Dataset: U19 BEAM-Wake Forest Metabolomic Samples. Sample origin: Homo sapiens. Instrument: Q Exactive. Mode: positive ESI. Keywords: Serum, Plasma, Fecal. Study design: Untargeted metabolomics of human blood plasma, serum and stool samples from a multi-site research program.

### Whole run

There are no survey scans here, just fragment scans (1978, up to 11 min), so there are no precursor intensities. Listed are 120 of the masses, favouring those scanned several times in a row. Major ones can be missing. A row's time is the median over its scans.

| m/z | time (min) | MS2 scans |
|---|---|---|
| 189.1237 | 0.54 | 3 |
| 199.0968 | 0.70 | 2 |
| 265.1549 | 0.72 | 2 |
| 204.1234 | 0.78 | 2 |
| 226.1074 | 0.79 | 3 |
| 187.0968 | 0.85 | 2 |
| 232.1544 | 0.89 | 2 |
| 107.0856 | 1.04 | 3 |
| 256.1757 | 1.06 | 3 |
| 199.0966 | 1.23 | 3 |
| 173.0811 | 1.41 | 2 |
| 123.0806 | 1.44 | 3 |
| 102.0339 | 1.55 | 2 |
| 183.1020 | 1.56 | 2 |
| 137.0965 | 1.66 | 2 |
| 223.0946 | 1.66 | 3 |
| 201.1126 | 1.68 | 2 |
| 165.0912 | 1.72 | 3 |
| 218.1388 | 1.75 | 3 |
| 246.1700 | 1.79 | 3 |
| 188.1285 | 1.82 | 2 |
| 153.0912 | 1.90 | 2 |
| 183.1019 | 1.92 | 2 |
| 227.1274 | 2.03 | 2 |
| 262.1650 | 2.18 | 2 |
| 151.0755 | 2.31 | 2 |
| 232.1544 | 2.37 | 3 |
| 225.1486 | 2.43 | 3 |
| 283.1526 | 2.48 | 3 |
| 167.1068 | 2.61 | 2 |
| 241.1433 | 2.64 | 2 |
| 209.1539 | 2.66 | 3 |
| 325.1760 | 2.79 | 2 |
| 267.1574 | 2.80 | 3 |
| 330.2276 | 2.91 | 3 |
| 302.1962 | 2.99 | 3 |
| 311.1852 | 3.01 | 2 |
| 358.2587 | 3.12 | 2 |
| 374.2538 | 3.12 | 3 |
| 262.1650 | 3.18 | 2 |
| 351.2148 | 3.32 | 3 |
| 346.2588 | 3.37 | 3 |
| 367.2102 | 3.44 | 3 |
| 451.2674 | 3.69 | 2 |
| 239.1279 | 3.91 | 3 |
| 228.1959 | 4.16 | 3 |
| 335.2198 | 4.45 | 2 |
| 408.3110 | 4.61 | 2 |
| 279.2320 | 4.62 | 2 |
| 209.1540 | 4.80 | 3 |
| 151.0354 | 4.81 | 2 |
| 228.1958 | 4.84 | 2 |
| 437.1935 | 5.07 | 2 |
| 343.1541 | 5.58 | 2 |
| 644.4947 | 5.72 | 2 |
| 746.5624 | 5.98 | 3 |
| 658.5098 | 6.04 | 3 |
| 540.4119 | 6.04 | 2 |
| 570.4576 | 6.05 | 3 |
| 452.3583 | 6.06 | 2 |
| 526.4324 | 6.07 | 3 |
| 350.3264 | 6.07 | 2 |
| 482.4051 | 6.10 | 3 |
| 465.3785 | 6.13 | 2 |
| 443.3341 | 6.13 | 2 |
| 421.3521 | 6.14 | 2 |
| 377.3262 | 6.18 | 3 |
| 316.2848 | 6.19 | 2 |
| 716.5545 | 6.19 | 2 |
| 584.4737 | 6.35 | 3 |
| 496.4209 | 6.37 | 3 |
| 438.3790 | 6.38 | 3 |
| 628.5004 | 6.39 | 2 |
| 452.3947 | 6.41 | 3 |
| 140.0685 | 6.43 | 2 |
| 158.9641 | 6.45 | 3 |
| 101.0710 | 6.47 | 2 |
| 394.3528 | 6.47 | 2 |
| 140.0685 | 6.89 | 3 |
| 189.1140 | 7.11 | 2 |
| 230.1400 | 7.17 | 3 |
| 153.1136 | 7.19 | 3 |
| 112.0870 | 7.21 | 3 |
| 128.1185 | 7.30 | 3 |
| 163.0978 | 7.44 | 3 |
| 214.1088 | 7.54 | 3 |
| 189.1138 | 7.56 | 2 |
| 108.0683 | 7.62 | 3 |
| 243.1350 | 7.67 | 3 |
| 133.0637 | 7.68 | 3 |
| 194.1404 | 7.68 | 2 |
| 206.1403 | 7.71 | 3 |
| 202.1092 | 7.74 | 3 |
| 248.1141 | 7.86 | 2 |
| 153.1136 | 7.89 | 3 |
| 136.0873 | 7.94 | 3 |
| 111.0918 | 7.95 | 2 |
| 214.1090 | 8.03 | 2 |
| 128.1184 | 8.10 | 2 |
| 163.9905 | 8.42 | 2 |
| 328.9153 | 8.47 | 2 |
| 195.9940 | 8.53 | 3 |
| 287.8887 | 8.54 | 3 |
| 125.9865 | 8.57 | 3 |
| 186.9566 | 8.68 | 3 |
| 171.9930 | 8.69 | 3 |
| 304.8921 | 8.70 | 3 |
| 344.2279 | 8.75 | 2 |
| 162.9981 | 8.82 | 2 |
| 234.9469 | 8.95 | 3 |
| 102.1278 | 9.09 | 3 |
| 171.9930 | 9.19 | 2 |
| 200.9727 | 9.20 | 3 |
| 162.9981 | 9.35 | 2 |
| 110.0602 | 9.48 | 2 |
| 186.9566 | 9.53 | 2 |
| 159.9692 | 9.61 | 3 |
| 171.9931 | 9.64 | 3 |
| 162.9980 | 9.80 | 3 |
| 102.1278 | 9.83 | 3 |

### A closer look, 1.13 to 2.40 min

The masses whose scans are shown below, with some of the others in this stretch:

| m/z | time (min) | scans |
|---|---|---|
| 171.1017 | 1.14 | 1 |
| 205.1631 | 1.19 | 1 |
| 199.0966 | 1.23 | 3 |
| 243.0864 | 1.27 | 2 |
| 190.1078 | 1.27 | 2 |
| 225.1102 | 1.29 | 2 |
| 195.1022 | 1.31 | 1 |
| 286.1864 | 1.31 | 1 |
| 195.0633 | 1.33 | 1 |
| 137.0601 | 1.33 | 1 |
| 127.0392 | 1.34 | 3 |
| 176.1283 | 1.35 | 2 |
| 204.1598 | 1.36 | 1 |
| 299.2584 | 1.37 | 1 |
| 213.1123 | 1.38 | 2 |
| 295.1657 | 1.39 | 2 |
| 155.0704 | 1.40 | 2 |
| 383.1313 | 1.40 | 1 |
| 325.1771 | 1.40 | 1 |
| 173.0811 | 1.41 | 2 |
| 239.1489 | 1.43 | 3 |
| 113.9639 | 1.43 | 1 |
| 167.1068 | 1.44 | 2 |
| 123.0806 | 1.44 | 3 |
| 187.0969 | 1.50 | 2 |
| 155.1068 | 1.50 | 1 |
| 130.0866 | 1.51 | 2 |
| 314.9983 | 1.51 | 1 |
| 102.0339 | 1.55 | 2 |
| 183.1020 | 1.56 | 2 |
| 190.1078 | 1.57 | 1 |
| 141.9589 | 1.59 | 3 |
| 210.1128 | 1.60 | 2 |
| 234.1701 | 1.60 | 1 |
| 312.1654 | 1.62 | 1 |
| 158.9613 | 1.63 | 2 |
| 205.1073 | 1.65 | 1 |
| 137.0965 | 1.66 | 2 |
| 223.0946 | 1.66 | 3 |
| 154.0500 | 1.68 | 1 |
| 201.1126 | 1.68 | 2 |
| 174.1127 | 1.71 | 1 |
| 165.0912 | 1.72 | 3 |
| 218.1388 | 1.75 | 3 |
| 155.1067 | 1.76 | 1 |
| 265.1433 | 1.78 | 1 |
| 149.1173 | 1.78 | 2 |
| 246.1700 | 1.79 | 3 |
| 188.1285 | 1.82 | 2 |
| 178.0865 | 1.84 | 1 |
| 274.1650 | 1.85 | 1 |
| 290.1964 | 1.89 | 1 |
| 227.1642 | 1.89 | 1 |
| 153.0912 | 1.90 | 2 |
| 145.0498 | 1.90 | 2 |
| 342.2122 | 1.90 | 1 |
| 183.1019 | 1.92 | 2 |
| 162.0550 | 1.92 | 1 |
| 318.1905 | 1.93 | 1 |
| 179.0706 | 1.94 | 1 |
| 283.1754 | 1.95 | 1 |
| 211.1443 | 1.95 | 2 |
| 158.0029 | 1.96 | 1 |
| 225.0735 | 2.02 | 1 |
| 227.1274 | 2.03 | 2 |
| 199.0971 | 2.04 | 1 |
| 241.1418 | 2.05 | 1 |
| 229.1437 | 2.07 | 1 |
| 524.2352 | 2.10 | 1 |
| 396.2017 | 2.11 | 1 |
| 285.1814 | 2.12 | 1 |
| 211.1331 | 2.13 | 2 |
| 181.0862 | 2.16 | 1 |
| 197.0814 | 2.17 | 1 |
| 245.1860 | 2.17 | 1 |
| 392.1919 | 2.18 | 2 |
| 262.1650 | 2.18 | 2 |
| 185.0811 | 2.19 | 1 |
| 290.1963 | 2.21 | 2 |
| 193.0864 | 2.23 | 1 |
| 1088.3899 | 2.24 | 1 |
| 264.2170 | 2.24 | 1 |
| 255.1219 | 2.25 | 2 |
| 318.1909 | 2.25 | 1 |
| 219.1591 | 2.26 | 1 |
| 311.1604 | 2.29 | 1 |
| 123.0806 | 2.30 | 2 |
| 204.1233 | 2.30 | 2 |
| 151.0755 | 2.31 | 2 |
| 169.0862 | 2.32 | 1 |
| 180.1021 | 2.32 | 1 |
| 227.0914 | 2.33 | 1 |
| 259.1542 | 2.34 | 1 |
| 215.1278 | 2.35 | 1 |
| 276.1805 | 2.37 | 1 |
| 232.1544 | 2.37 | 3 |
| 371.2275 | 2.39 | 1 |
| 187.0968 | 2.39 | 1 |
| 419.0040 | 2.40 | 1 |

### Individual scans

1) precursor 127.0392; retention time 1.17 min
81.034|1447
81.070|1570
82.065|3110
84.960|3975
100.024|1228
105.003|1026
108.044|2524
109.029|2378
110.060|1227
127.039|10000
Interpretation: Precursor loses H2O to 109.029, CH2O2 to 81.034. Tentative composition C6H7O3+. This scan alone may not settle the call.

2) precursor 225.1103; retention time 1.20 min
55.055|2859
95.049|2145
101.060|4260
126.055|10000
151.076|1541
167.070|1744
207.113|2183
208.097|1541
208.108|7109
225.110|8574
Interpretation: Tentative composition C10H18NaO4+. This scan alone may not settle the call.

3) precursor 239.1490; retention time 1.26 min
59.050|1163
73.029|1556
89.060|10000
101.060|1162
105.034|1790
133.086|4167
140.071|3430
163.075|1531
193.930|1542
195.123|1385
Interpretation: Assigned ions: 133.086 C6H13O3+, 105.034 C7H5O+, 89.060 C4H9O2+, 73.029 C3H5O2+. C10H23O6+; most likely C10H22O6 as [M+H]+. No structure assigned. Confidence 0.82.
Structure candidates for C10H22O6 [M+H]+, most likely first: pentaethylene glycol, OCCOCCOCCOCCOCCO (0.43); other (0.57)

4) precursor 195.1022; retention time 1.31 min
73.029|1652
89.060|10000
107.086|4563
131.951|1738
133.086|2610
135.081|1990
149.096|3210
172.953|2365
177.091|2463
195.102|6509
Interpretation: Precursor loses H2O to 177.091, CH2O2 to 149.096, C2H4O2 to 135.081. Tentative composition C11H15O3+. This scan alone may not settle the call. Confidence 0.88.

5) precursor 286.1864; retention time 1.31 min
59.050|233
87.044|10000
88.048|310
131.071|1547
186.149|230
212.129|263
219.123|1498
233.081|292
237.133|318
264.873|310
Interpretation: Assigned product ions: 219.123 C10H19O5+, 131.071 C6H11O3+, 87.044 C4H7O2+. Tentative composition C11H28NO7+. Confidence 0.71.
Structure candidates for C11H24O7 [M+NH4]+, most likely first: COC(O)COCCOCCOCCOCCO (0.15); other (0.85)

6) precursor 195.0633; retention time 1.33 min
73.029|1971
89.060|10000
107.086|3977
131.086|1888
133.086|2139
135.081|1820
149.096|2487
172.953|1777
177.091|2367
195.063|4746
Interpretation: The ion is C8H12NaO4+. Another ion of the same compound would help confirm this.

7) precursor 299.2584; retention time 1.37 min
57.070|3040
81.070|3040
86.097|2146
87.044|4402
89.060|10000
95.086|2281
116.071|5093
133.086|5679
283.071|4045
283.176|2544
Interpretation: Fragments with one fitting formula: 133.086 C6H13O3+, 89.060 C4H9O2+, 87.044 C4H7O2+, 81.070 C6H9+, 57.070 C4H9+. Commonly read as 133.086 (polyethylene glycol unit), 89.060 (polyethylene glycol unit), though other structures fit. No confident formula. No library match.

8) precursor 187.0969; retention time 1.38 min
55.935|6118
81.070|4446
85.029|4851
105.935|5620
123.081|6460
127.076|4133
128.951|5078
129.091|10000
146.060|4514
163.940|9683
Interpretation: Precursor loses C2H4O2 to 127.076, CH2O2 + H2O to 123.081. Peaks explained: 129.091 C7H13O2+, 127.076 C7H11O2+, 123.081 C8H11O+, 85.029 C4H5O2+, 81.070 C6H9+. C9H15O4+; most likely C9H14O4 as [M+H]+. No structure assigned. Confidence 0.81.

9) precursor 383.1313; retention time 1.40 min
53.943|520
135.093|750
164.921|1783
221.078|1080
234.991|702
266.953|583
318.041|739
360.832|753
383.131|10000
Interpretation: Precursor loses C6H10O5 to 221.078. The ion is C16H24NaO9+. This scan alone may not settle the call.

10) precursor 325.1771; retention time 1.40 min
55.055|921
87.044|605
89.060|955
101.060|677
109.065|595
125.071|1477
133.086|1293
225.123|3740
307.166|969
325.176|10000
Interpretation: Precursor loses H2O to 307.166. Fragments with one fitting formula: 133.086 C6H13O3+, 125.071 C6H9N2O+, 101.060 C5H9O2+, 89.060 C4H9O2+, 55.055 C4H7+. Commonly read as 133.086 (polyethylene glycol unit), 89.060 (polyethylene glycol unit), though other structures fit. No confident formula. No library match.

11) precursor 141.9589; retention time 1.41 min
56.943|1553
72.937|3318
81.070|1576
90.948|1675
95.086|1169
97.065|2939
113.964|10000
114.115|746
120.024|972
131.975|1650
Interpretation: Probably not a sample metabolite as such: iron adduct ion, FeC3H4NO2+. Confidence 0.97.

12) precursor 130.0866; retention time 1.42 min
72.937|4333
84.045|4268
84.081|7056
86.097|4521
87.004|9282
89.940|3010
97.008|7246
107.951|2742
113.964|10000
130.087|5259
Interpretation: Precursor loses CO2 to 86.097, CH2O2 to 84.081, C2H6O to 84.045. C6H12NO2+; most likely C6H11NO2 as [M+H]+. No structure assigned. Much of the strong signal is not assigned to this ion.

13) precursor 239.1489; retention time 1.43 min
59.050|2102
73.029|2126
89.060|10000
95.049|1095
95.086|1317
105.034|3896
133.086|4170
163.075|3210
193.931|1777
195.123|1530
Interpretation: Fragments: 133.086 C6H13O3+, 105.034 C7H5O+, 89.060 C4H9O2+, 73.029 C3H5O2+. Tentative composition C10H23O6+. Confidence 0.81.
Structure candidates for C10H22O6 [M+H]+, most likely first: pentaethylene glycol, OCCOCCOCCOCCOCCO (0.38); 1,2,5,6-tetramethoxyhexane-3,4-diol, COCC(OC)C(O)C(O)C(COC)OC (0.03); other (0.59)

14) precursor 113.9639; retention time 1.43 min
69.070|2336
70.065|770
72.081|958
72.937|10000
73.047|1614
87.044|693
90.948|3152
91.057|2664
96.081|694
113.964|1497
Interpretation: Probably not a sample metabolite as such: iron adduct ion, FeC2H4NO+. Confidence 0.97.

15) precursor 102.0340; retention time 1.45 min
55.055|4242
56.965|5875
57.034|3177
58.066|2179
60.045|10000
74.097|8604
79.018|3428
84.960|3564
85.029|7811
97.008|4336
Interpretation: No confident formula. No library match.

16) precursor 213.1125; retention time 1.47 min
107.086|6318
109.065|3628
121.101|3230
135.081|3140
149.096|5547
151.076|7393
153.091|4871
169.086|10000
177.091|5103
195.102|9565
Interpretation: Precursor loses H2O to 195.102, 2 H2O to 177.091, C2H4O2 to 153.091, CH2O2 + H2O to 149.096. Tentative composition C11H17O4+. This scan alone may not settle the call. Confidence 0.73.

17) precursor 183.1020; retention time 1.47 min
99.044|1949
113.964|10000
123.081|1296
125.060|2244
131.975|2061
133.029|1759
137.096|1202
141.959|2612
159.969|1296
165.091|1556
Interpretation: Precursor loses H2O to 165.091, CH2O2 to 137.096, C2H4O2 to 123.081. Assigned ions: 125.060 C7H9O2+, 99.044 C5H7O2+. C10H15O3+; most likely C10H14O3 as [M+H]+. No structure assigned. Much of the strong signal is not assigned to this ion.

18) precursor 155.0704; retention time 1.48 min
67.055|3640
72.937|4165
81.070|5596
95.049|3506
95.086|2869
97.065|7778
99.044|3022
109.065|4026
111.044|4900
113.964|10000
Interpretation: Precursor loses CH2O2 to 109.065, C2H4O2 to 95.049, C2H2O3 to 81.070. Fragments: 111.044 C6H7O2+, 109.065 C7H9O+, 97.065 C6H9O+, 95.049 C6H7O+, 81.070 C6H9+, 67.055 C5H7+. The ion is C8H11O3+. Confidence 0.96.

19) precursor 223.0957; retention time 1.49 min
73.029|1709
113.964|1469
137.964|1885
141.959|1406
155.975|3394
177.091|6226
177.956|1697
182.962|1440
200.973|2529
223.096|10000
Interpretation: Precursor loses CH2O2 to 177.091. Tentative composition C12H15O4+. The call may need more than this one scan. Confidence 0.56.

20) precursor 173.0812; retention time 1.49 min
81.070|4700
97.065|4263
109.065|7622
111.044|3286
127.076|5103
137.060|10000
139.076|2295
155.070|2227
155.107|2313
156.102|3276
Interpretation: Precursor loses H2O to 155.070, 2 H2O to 137.060, CH2O2 to 127.076, CH2O2 + H2O to 109.065. C8H13O4+; most likely C8H12O4 as [M+H]+. No structure assigned. Confidence 0.80.

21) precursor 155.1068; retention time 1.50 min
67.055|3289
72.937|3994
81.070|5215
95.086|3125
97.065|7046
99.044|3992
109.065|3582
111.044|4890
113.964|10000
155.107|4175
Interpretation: Precursor loses C2H6O to 109.065, C4H8 to 99.044, C2H4O2 to 95.086. Assigned ions: 97.065 C6H9O+, 81.070 C6H9+. C9H15O2+; most likely C9H14O2 as [M+H]+. No structure assigned. Confidence 0.88.

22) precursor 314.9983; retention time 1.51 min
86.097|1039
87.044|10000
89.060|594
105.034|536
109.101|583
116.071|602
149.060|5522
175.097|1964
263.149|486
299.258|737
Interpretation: Fragments with one fitting formula: 109.101 C8H13+, 89.060 C4H9O2+, 87.044 C4H7O2+, 86.097 C5H12N+. No confident formula. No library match.

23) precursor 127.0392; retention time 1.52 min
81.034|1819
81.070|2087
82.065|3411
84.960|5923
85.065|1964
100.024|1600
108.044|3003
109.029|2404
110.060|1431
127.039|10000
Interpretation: Precursor loses H2O to 109.029, CH2O2 to 81.034. Tentative composition C6H7O3+. This scan alone may not settle the call. Much of the strong signal is not assigned to this ion.

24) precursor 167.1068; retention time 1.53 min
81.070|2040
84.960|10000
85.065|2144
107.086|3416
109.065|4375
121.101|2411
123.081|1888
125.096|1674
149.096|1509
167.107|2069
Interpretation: Precursor loses H2O to 149.096, C2H2O to 125.096, CH2O2 to 121.101, C2H4O2 to 107.086. C10H15O2+; most likely C10H14O2 as [M+H]+. No structure assigned. Confidence 0.81.

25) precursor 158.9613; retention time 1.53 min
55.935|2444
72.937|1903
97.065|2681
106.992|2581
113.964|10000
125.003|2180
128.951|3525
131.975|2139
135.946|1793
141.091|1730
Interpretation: Reads as salt cluster ion. Confidence 0.80.

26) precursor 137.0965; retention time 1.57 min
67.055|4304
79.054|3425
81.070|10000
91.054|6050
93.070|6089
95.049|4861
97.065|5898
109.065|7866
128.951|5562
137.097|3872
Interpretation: Precursor loses C2H4 to 109.065, C3H6 to 95.049, C2H6O to 91.054. Fragments with one fitting formula: 109.065 C7H9O+, 97.065 C6H9O+, 93.070 C7H9+, 91.054 C7H7+, 81.070 C6H9+. Commonly read as 91.054 (benzyl or tropylium), though other structures fit. Tentative formulas, best first: C9H13O+, score 0.14. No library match. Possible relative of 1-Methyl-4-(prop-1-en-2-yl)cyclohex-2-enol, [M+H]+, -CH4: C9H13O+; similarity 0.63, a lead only.

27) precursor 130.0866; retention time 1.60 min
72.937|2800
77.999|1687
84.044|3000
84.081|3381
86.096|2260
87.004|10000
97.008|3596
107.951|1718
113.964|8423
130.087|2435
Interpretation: Precursor loses CO2 to 86.096, CH2O2 to 84.081, C2H6O to 84.044. Fragment formulas: 86.096 C5H12N+, 84.081 C5H10N+, 84.044 C4H6NO+. C6H12NO2+; most likely C6H11NO2 as [M+H]+. No structure assigned. Much of the strong signal is not assigned to this ion.

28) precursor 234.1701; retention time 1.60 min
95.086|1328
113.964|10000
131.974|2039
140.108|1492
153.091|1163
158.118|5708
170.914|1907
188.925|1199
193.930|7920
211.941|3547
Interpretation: Tentative composition C11H24NO4+. This scan alone may not settle the call. Much of the strong signal is not assigned to this ion.

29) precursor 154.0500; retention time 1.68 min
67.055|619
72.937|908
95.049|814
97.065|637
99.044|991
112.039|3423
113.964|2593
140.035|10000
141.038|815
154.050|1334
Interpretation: Assigned product ions: 140.035 C6H6NO3+, 112.039 C5H6NO2+. C7H8NO3+; most likely C7H7NO3 as [M+H]+. No structure assigned. Confidence 0.98.

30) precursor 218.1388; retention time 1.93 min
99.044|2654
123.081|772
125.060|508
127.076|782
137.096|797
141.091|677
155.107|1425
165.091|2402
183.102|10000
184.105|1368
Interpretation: C10H20NO4+; most likely C10H16O4 as [M+NH4]+. No structure assigned. Confidence 0.98.
Structure candidates for C10H16O4 [M+NH4]+, most likely first: 6,9-dioxo-decanoic acid, CC(=O)CCC(=O)CCCCC(=O)O (0.18); other (0.82)

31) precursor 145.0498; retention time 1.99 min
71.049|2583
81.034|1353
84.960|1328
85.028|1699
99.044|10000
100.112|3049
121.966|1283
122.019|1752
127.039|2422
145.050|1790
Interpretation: The ion is C6H9O4+. Confidence 1.00.

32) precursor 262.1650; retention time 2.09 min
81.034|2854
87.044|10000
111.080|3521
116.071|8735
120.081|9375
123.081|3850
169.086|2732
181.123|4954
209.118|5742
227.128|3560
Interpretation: Peaks explained: 209.118 C12H17O3+, 87.044 C4H7O2+. The ion is C12H24NO5+. Confidence 0.93.

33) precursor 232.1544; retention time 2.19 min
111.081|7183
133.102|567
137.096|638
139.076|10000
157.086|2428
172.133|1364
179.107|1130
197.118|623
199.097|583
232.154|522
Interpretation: The ion is C11H22NO4+. Confidence 1.00.

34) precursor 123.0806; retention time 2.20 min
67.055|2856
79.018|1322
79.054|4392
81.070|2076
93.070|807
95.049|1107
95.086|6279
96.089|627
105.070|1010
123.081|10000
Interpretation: The ion is C8H11O+. Confidence 1.00.

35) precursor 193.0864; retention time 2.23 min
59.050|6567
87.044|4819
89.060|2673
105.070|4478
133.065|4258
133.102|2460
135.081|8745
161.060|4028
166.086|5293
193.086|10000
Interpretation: Precursor loses CH4O to 161.060, C2H4O2 to 133.065. Tentative composition C11H13O3+. Confidence 0.88.

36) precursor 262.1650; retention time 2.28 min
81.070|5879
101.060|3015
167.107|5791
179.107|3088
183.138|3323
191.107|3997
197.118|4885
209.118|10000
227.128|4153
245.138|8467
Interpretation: The ion is C12H24NO5+. Confidence 1.00.

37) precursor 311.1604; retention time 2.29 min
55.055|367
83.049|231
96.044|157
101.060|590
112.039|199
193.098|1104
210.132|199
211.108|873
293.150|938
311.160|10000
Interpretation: Peaks explained: 293.150 C15H21N2O4+, 211.108 C10H15N2O3+, 193.098 C10H13N2O2+. Tentative composition C15H23N2O5+. Confidence 0.68.
Structure candidates for C15H22N2O5 [M+H]+, most likely first: 5-[[3-(4-carboxybutoxy)-2-pyridinyl]amino]pentanoic acid, O=C(O)CCCCNc1ncccc1OCCCCC(=O)O (0.31); O=C(O)CCCCN(CCCCC(=O)O)c1ncccc1O (in silico) (0.03); other (0.66)

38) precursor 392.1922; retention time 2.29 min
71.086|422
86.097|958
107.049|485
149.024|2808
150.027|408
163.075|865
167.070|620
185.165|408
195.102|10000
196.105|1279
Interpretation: Assigned ions: 195.102 C11H15O3+, 149.024 C8H5O3+. C17H30NO9+; most likely C17H26O9 as [M+NH4]+. No structure assigned. Confidence 0.99.
Structure candidates for C17H26O9 [M+NH4]+, most likely first: CCC(O)c1cc(OC)c(OC2OC(CO)C(O)C(O)C2O)c(OC)c1 (0.26); other (0.74)

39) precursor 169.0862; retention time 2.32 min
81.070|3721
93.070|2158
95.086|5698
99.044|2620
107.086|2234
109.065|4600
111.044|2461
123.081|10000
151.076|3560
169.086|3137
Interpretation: Fragments: 123.081 C8H11O+, 95.086 C7H11+. The ion is C9H13O3+. Confidence 1.00.

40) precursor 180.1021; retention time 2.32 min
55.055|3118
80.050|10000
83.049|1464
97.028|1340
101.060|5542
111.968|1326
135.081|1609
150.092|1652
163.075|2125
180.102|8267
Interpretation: Assigned ions: 101.060 C5H9O2+, 80.050 C5H6N+, 55.055 C4H7+. The ion is C10H14NO2+. Confidence 0.99.

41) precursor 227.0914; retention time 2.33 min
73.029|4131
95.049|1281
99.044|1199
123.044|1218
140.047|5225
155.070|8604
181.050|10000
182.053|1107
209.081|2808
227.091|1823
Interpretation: The ion is C11H15O5+. Confidence 1.00. Class: Organooxygen compounds.

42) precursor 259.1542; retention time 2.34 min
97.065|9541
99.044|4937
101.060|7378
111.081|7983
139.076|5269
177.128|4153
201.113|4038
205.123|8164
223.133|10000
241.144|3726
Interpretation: Peaks explained: 223.133 C13H19O3+, 205.123 C13H17O2+, 139.076 C8H11O2+, 111.081 C7H11O+, 101.060 C5H9O2+, 97.065 C6H9O+. The ion is C13H23O5+. Confidence 0.99.

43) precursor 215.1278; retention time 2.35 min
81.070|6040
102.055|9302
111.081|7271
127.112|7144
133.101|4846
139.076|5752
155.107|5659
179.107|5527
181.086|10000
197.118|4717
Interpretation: Fragments: 181.086 C10H13O3+, 111.081 C7H11O+. The ion is C11H19O4+. Confidence 0.94.

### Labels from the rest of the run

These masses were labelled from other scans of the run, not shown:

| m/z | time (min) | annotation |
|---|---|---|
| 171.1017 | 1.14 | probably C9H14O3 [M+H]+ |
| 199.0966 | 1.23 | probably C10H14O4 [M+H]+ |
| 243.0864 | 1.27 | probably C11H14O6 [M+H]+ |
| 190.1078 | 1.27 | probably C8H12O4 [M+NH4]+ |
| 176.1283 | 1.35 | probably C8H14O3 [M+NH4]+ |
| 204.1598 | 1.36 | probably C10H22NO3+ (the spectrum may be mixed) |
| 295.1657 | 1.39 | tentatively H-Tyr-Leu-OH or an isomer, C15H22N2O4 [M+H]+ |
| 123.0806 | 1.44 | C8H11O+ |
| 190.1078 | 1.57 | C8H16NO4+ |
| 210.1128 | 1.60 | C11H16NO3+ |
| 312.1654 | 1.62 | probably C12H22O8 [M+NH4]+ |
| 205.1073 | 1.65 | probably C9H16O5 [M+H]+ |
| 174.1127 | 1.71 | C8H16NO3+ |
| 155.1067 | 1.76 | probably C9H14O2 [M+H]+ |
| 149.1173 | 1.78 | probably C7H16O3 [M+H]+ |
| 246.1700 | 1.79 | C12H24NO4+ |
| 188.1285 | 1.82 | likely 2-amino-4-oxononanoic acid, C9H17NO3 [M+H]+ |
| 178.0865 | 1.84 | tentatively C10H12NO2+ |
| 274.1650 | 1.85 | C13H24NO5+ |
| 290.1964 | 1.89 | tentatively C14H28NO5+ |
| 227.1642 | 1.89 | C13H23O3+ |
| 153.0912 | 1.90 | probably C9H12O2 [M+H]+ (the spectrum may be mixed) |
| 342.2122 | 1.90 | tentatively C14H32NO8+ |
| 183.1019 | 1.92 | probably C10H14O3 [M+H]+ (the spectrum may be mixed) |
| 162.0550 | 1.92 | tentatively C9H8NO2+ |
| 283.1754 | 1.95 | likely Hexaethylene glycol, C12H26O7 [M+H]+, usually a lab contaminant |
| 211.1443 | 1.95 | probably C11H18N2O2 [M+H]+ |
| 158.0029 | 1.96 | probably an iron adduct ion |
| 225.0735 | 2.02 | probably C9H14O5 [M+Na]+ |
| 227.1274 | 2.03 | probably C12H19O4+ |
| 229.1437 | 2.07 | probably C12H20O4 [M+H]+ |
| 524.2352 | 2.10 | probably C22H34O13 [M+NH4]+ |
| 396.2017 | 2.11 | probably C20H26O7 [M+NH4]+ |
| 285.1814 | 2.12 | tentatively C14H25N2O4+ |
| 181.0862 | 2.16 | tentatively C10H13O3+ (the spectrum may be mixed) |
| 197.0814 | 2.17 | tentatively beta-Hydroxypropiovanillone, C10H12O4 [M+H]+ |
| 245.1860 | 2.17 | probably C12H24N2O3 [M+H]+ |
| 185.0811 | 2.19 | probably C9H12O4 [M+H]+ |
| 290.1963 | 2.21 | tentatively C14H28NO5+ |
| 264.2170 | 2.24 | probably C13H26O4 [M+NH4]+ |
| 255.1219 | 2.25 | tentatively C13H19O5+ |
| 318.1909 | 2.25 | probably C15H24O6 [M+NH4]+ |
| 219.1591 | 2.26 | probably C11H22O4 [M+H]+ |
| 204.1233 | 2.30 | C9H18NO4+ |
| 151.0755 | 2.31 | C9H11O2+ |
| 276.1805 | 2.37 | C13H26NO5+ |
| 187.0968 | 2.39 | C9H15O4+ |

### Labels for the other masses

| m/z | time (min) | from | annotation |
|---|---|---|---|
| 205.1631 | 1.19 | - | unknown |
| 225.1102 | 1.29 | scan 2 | tentatively C10H18NaO4+ |
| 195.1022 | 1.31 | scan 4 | tentatively C11H15O3+ |
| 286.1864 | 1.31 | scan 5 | tentatively C11H28NO7+ |
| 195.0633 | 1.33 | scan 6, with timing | probably [M+Na]+ of the molecule that gives 173.0811 (C8H12O4) |
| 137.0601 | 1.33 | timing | probably [M+H-2H2O]+ of the molecule that gives 173.0811 (C8H12O4) |
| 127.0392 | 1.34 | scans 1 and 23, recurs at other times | tentatively C6H7O3+ (perhaps background, or a peak's tail) |
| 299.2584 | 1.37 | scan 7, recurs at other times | unknown (perhaps background, or a peak's tail) |
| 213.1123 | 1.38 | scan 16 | tentatively C11H17O4+ |
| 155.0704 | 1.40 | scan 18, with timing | probably [M+H-H2O]+ of the molecule that gives 173.0811 (C8H12O4) |
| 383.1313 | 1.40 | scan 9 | probably C16H24NaO9+ |
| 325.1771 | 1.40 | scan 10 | unknown |
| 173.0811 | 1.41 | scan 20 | probably C8H12O4 [M+H]+ |
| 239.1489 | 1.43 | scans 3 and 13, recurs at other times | probably C10H22O6 [M+H]+ (perhaps background, or a peak's tail) |
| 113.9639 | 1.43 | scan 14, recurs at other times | probably an iron adduct ion (perhaps background, or a peak's tail) |
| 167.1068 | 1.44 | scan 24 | probably C10H14O2 [M+H]+ |
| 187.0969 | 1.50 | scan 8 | probably C9H14O4 [M+H]+ |
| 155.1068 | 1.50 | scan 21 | probably C9H14O2 [M+H]+ |
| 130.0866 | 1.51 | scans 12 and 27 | probably C6H11NO2 [M+H]+ (the spectrum may be mixed) |
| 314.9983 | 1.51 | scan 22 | unknown |
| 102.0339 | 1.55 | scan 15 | unknown |
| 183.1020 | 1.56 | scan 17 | probably C10H14O3 [M+H]+ (the spectrum may be mixed) |
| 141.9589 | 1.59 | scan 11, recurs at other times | probably an iron adduct ion (perhaps background, or a peak's tail) |
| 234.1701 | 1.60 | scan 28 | tentatively C11H24NO4+ (the spectrum may be mixed) |
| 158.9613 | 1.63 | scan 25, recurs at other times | probably a salt cluster ion (perhaps background, or a peak's tail) |
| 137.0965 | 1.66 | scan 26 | unknown |
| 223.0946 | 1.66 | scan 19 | tentatively C12H15O4+ |
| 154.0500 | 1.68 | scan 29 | probably C7H7NO3 [M+H]+ |
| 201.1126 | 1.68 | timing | probably [M+H]+ of the molecule that gives 218.1388 (C10H16O4) |
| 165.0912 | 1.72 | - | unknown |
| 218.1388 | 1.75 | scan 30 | probably C10H16O4 [M+NH4]+ |
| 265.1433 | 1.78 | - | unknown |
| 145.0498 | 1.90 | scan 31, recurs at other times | C6H9O4+ (perhaps background, or a peak's tail) |
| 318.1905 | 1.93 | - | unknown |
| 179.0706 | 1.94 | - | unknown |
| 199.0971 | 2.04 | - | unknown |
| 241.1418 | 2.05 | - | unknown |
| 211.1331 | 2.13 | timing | probably [M+H-H2O]+ of the molecule that gives 229.1437 (C12H20O4) |
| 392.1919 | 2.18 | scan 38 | probably C17H26O9 [M+NH4]+ |
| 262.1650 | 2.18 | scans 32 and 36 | C12H24NO5+ |
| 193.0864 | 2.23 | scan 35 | tentatively C11H13O3+ |
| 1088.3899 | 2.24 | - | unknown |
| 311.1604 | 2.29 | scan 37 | tentatively C15H23N2O5+ |
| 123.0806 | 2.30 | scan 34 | C8H11O+ |
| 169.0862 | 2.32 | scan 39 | C9H13O3+ |
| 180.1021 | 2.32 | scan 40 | C10H14NO2+ |
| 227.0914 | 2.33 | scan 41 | C11H15O5+ |
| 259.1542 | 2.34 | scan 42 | C13H23O5+ |
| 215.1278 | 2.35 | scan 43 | C11H19O4+ |
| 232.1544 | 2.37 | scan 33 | C11H22NO4+ |
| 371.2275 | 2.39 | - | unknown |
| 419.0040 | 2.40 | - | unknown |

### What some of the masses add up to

- At 1.41 min, 4 masses probably come from one molecule, C8H12O4: 173.0811 [M+H]+, 195.0633 [M+Na]+, 155.0704 [M+H-H2O]+ and 137.0601 [M+H-2H2O]+.
- At 1.75 min, 2 masses probably come from one molecule, C10H16O4: 218.1388 [M+NH4]+ and 201.1126 [M+H]+.
- At 2.07 min, 2 masses probably come from one molecule, C12H20O4: 229.1437 [M+H]+ and 211.1331 [M+H-H2O]+.